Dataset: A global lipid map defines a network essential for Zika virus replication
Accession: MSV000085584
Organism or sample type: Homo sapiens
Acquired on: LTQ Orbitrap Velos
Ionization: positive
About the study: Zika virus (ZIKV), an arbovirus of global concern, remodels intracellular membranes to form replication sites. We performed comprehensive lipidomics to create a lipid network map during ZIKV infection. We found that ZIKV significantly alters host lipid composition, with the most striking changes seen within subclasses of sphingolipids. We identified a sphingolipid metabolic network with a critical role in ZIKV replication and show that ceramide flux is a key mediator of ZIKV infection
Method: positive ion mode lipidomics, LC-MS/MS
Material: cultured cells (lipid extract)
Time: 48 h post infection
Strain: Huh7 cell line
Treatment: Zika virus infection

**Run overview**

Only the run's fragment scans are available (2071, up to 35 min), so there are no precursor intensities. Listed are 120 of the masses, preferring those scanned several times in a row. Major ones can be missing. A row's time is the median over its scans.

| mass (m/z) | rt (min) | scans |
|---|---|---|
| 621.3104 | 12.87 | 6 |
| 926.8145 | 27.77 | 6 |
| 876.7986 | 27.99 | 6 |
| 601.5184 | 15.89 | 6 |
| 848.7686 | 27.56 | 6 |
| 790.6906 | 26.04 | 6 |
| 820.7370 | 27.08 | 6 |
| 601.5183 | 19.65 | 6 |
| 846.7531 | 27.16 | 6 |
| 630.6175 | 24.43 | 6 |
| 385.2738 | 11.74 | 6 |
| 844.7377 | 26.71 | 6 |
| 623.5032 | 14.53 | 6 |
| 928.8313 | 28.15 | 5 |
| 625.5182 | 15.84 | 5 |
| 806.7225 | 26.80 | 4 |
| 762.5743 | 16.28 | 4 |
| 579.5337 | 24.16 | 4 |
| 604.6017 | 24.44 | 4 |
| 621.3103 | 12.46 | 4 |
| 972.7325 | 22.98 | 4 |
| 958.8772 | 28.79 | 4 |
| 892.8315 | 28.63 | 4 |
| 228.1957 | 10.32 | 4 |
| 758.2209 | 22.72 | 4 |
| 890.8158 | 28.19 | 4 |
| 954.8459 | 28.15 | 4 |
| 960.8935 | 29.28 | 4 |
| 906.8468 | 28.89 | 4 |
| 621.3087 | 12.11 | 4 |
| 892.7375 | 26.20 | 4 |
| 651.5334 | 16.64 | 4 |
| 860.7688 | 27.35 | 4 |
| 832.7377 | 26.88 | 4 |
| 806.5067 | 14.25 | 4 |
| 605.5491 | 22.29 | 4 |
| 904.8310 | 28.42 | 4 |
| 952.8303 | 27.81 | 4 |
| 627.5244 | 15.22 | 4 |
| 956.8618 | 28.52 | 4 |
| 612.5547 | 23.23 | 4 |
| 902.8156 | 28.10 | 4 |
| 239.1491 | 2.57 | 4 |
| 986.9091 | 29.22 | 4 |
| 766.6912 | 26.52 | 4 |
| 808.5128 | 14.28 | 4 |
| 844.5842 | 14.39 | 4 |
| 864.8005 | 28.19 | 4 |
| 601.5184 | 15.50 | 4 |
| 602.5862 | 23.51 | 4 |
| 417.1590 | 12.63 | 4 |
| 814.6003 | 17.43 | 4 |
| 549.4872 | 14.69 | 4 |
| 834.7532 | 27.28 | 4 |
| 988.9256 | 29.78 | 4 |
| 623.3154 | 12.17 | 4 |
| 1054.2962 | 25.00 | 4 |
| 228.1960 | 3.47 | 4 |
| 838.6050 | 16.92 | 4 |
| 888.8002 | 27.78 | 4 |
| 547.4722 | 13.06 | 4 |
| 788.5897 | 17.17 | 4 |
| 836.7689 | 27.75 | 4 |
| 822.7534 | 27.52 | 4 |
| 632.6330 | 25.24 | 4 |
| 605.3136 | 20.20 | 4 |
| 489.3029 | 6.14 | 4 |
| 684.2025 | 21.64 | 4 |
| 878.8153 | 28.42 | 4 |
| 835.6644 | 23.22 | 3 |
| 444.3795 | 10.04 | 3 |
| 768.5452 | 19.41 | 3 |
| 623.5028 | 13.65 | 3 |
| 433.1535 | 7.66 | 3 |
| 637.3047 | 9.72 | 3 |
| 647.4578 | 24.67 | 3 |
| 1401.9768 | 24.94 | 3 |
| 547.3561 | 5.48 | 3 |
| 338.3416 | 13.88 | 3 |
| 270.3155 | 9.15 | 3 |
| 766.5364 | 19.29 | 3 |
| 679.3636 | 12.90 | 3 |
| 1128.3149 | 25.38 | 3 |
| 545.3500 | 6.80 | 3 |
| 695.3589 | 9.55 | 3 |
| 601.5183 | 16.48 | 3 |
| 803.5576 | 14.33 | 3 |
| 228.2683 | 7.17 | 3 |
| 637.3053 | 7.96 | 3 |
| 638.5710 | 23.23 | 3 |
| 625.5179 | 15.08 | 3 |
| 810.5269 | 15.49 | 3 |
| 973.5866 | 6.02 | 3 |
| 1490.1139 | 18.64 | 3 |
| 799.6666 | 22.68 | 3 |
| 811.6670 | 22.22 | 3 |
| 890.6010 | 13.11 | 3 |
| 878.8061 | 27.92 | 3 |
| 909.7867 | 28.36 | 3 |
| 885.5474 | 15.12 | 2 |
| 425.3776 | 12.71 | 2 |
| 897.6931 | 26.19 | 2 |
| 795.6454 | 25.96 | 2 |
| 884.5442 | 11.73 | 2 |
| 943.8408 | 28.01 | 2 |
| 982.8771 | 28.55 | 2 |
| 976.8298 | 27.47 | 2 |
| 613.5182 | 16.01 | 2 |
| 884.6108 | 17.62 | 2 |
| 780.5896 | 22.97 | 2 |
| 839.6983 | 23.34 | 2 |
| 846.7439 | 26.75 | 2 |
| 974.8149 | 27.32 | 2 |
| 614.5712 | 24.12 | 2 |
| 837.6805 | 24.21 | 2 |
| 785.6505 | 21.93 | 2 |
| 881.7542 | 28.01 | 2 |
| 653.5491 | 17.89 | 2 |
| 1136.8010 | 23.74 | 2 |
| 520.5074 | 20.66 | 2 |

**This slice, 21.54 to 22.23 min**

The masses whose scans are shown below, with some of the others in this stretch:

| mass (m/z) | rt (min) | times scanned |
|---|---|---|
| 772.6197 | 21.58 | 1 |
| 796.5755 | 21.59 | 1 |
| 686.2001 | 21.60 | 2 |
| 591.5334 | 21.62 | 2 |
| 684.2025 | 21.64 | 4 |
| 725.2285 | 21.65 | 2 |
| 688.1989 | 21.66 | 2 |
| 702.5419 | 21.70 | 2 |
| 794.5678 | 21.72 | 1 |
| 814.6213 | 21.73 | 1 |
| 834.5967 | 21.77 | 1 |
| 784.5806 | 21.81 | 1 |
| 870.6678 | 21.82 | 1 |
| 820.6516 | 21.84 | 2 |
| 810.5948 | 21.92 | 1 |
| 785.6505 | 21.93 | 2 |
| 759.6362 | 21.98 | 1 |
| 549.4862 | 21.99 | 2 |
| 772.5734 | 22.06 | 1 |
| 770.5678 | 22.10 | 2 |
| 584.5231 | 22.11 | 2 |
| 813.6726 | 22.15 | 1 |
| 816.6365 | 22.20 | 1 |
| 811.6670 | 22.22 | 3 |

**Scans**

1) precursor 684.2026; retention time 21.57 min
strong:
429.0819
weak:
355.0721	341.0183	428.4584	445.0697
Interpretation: Likely siloxane background ion. A better scan would help confirm this.

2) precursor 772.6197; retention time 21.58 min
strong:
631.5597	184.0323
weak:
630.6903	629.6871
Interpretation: Best ion formula, uncertain: C44H87NO7P+.

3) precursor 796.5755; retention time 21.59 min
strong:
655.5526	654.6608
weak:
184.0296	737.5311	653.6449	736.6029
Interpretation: Best ion formula, uncertain: C45H81NO8P+. What was isolated is the M+2 isotope of that ion.

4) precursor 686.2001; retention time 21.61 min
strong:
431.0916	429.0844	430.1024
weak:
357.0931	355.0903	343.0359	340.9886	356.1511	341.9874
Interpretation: Likely siloxane background ion. A better scan would help confirm this.

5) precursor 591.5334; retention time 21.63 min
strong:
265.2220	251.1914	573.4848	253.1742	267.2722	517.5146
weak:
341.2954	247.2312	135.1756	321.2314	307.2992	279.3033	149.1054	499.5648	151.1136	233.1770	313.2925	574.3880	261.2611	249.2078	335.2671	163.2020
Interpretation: Best ion formula, uncertain: C38H71O4+.

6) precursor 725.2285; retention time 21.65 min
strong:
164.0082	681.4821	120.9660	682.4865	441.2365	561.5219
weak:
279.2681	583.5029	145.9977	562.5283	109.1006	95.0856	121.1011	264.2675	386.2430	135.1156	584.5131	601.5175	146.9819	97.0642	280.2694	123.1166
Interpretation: Fragments with one fitting formula: 121.1011 C9H13+, 109.1006 C8H13+, 95.0856 C7H11+.

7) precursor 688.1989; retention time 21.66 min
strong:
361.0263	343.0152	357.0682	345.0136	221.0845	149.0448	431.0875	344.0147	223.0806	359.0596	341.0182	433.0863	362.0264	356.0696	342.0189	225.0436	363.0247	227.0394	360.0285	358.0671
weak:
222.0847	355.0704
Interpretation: Fragments with one fitting formula: 149.0448 C5H9O5+.

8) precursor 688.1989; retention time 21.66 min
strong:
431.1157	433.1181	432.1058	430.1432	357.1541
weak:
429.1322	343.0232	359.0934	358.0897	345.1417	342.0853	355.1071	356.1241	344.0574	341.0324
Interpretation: Tentative formulas, best first: C34H35NNaO13+, score 0.24.

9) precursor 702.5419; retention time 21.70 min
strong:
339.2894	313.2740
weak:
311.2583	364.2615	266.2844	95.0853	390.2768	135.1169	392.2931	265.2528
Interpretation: Likely formula C39H76NO7P ([M+H]+, ion C39H77NO7P+). Class: Glycerophospholipids.
Peak assignments:
- 266.2844 = C18H36N+
- 311.2583 = C19H35O3+
- 313.2740 = C19H37O3+
- 339.2894 = C21H39O3+
- 364.2615 = C18H39NO4P+

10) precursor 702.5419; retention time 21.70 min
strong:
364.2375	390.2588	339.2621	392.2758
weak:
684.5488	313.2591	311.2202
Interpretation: Ion formula C39H77NO7P+; adduct and structure open. A better scan would help confirm this.

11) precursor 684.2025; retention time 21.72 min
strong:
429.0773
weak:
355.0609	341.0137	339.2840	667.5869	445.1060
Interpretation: Likely siloxane background ion. A better scan would help confirm this.

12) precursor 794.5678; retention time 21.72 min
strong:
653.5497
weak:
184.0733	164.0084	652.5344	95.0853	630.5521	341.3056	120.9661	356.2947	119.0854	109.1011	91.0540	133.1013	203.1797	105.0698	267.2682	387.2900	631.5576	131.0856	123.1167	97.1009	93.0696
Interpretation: Ion formula C45H81NO8P+; adduct and structure open. Class: Glycerophospholipids.
Peak assignments:
- 91.0540 = C7H7+
- 95.0853 = C7H11+
- 105.0698 = C8H9+
- 109.1011 = C8H13+
- 119.0854 = C9H11+
- 123.1167 = C9H15+
- 131.0856 = C10H11+
- 133.1013 = C10H13+
- 184.0733 = C5H15NO4P+
- 203.1797 = C15H23+
- 267.2682 = C18H35O+
- 341.3056 = C21H41O3+
- 356.2947 = C24H38NO+
- 387.2900 = C25H39O3+
- 653.5497 = C43H73O4+

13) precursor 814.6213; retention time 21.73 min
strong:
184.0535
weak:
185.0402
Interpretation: Best ion formula, uncertain: C46H87NO8P+. What was isolated is the M+2 isotope of that ion.

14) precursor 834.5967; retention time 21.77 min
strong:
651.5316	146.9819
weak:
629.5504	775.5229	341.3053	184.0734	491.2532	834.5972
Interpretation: Best ion formula, uncertain: C46H86NNaO8P+. Class: Glycerophospholipids.
Peak assignments:
- 146.9819 = C2H5NaO4P+
- 341.3053 = C21H41O3+
- 491.2532 = C25H41NaO6P+
- 629.5504 = C41H73O4+
- 775.5229 = C43H77NaO8P+
- 834.5972 = C46H86NNaO8P+ (precursor)

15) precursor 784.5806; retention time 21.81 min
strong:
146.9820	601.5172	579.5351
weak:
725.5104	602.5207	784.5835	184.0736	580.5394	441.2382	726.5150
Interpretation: Best ion formula, uncertain: C42H84NNaO8P+. Class: Glycerophospholipids.
Peak assignments:
- 146.9820 = C2H5NaO4P+
- 441.2382 = C21H39NaO6P+
- 579.5351 = C37H71O4+
- 725.5104 = C39H75NaO8P+
- 784.5835 = C42H84NNaO8P+ (precursor)

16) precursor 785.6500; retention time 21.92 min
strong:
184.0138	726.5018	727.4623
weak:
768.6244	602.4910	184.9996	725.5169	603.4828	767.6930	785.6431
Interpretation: Ion formula C45H90N2O6P+; adduct and structure open. A better scan would help confirm this. Much of the strong signal is not assigned to this ion.

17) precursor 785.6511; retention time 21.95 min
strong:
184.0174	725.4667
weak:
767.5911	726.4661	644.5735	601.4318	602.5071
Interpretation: Best ion formula, uncertain: C45H90N2O6P+. A better scan would help confirm this.

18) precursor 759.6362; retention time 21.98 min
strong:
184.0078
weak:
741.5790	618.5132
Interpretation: Ion formula C43H88N2O6P+; adduct and structure open. A better scan would help confirm this.

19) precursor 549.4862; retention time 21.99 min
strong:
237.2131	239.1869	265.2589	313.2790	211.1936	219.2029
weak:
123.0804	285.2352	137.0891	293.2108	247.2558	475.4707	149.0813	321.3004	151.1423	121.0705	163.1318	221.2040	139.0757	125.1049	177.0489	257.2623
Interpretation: Ion formula C35H65O4+; adduct and structure open. A better scan would help confirm this.

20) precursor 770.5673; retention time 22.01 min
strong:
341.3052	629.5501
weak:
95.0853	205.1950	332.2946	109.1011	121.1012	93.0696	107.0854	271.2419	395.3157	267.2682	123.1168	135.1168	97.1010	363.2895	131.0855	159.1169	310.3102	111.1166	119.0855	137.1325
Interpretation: Lipid: PE 38:3 (C43H80NO8P, [M+H]+). Sum composition; the individual chains are not resolved.
Peak assignments:
- 93.0696 = C7H9+
- 95.0853 = C7H11+
- 97.1010 = C7H13+
- 107.0854 = C8H11+
- 109.1011 = C8H13+
- 121.1012 = C9H13+
- 123.1168 = C9H15+
- 135.1168 = C10H15+
- 205.1950 = C15H25+
- 267.2682 = C18H35O+
- 271.2419 = C20H31+
- 332.2946 = C22H38NO+
- 341.3052 = C21H41O3+
- 363.2895 = C23H39O3+
- 395.3157 = C24H43O4+
- 629.5501 = C41H73O4+

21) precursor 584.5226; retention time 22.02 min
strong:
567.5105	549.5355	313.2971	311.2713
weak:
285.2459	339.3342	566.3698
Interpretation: Best ion formula, uncertain: C35H70NO5+. Much of the strong signal is not assigned to this ion.

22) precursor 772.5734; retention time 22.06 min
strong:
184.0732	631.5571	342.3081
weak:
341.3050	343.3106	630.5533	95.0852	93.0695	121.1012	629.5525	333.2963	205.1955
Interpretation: Best ion formula, uncertain: C43H81NO8P+. What was isolated is the M+2 isotope of that ion.

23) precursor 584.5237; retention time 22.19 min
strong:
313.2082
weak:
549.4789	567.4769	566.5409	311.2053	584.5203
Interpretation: Best ion formula, uncertain: C35H70NO5+. Much of the strong signal is not assigned to this ion.

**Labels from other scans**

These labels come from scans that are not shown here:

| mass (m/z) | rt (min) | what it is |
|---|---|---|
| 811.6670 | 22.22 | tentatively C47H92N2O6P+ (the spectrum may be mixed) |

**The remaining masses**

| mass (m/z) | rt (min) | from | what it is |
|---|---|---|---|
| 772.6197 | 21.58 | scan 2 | tentatively C44H87NO7P+ |
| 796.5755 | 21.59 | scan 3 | perhaps an isotope peak of C45H81NO8P+ |
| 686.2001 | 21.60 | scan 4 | probably a siloxane background ion |
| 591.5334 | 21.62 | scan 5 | tentatively C38H71O4+ |
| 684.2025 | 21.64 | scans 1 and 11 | probably a siloxane background ion |
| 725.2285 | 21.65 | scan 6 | not assigned |
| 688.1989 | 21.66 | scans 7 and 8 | not assigned |
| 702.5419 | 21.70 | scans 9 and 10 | probably C39H76NO7P [M+H]+ |
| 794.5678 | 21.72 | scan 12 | C45H81NO8P+ |
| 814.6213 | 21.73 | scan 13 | perhaps an isotope peak of C46H87NO8P+ |
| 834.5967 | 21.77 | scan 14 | tentatively C46H86NNaO8P+ |
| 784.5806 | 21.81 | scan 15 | tentatively C42H84NNaO8P+ |
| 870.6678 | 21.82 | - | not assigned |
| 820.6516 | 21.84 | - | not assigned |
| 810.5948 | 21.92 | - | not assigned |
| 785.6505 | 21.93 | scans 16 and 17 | probably C45H90N2O6P+ (the spectrum may be mixed) |
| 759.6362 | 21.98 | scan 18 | probably C43H88N2O6P+ |
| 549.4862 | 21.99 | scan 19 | probably C35H65O4+ |
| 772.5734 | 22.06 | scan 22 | perhaps an isotope peak of C43H81NO8P+ |
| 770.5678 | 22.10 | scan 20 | PE 38:3, C43H80NO8P [M+H]+ |
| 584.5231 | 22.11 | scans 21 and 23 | tentatively C35H70NO5+ (the spectrum may be mixed) |
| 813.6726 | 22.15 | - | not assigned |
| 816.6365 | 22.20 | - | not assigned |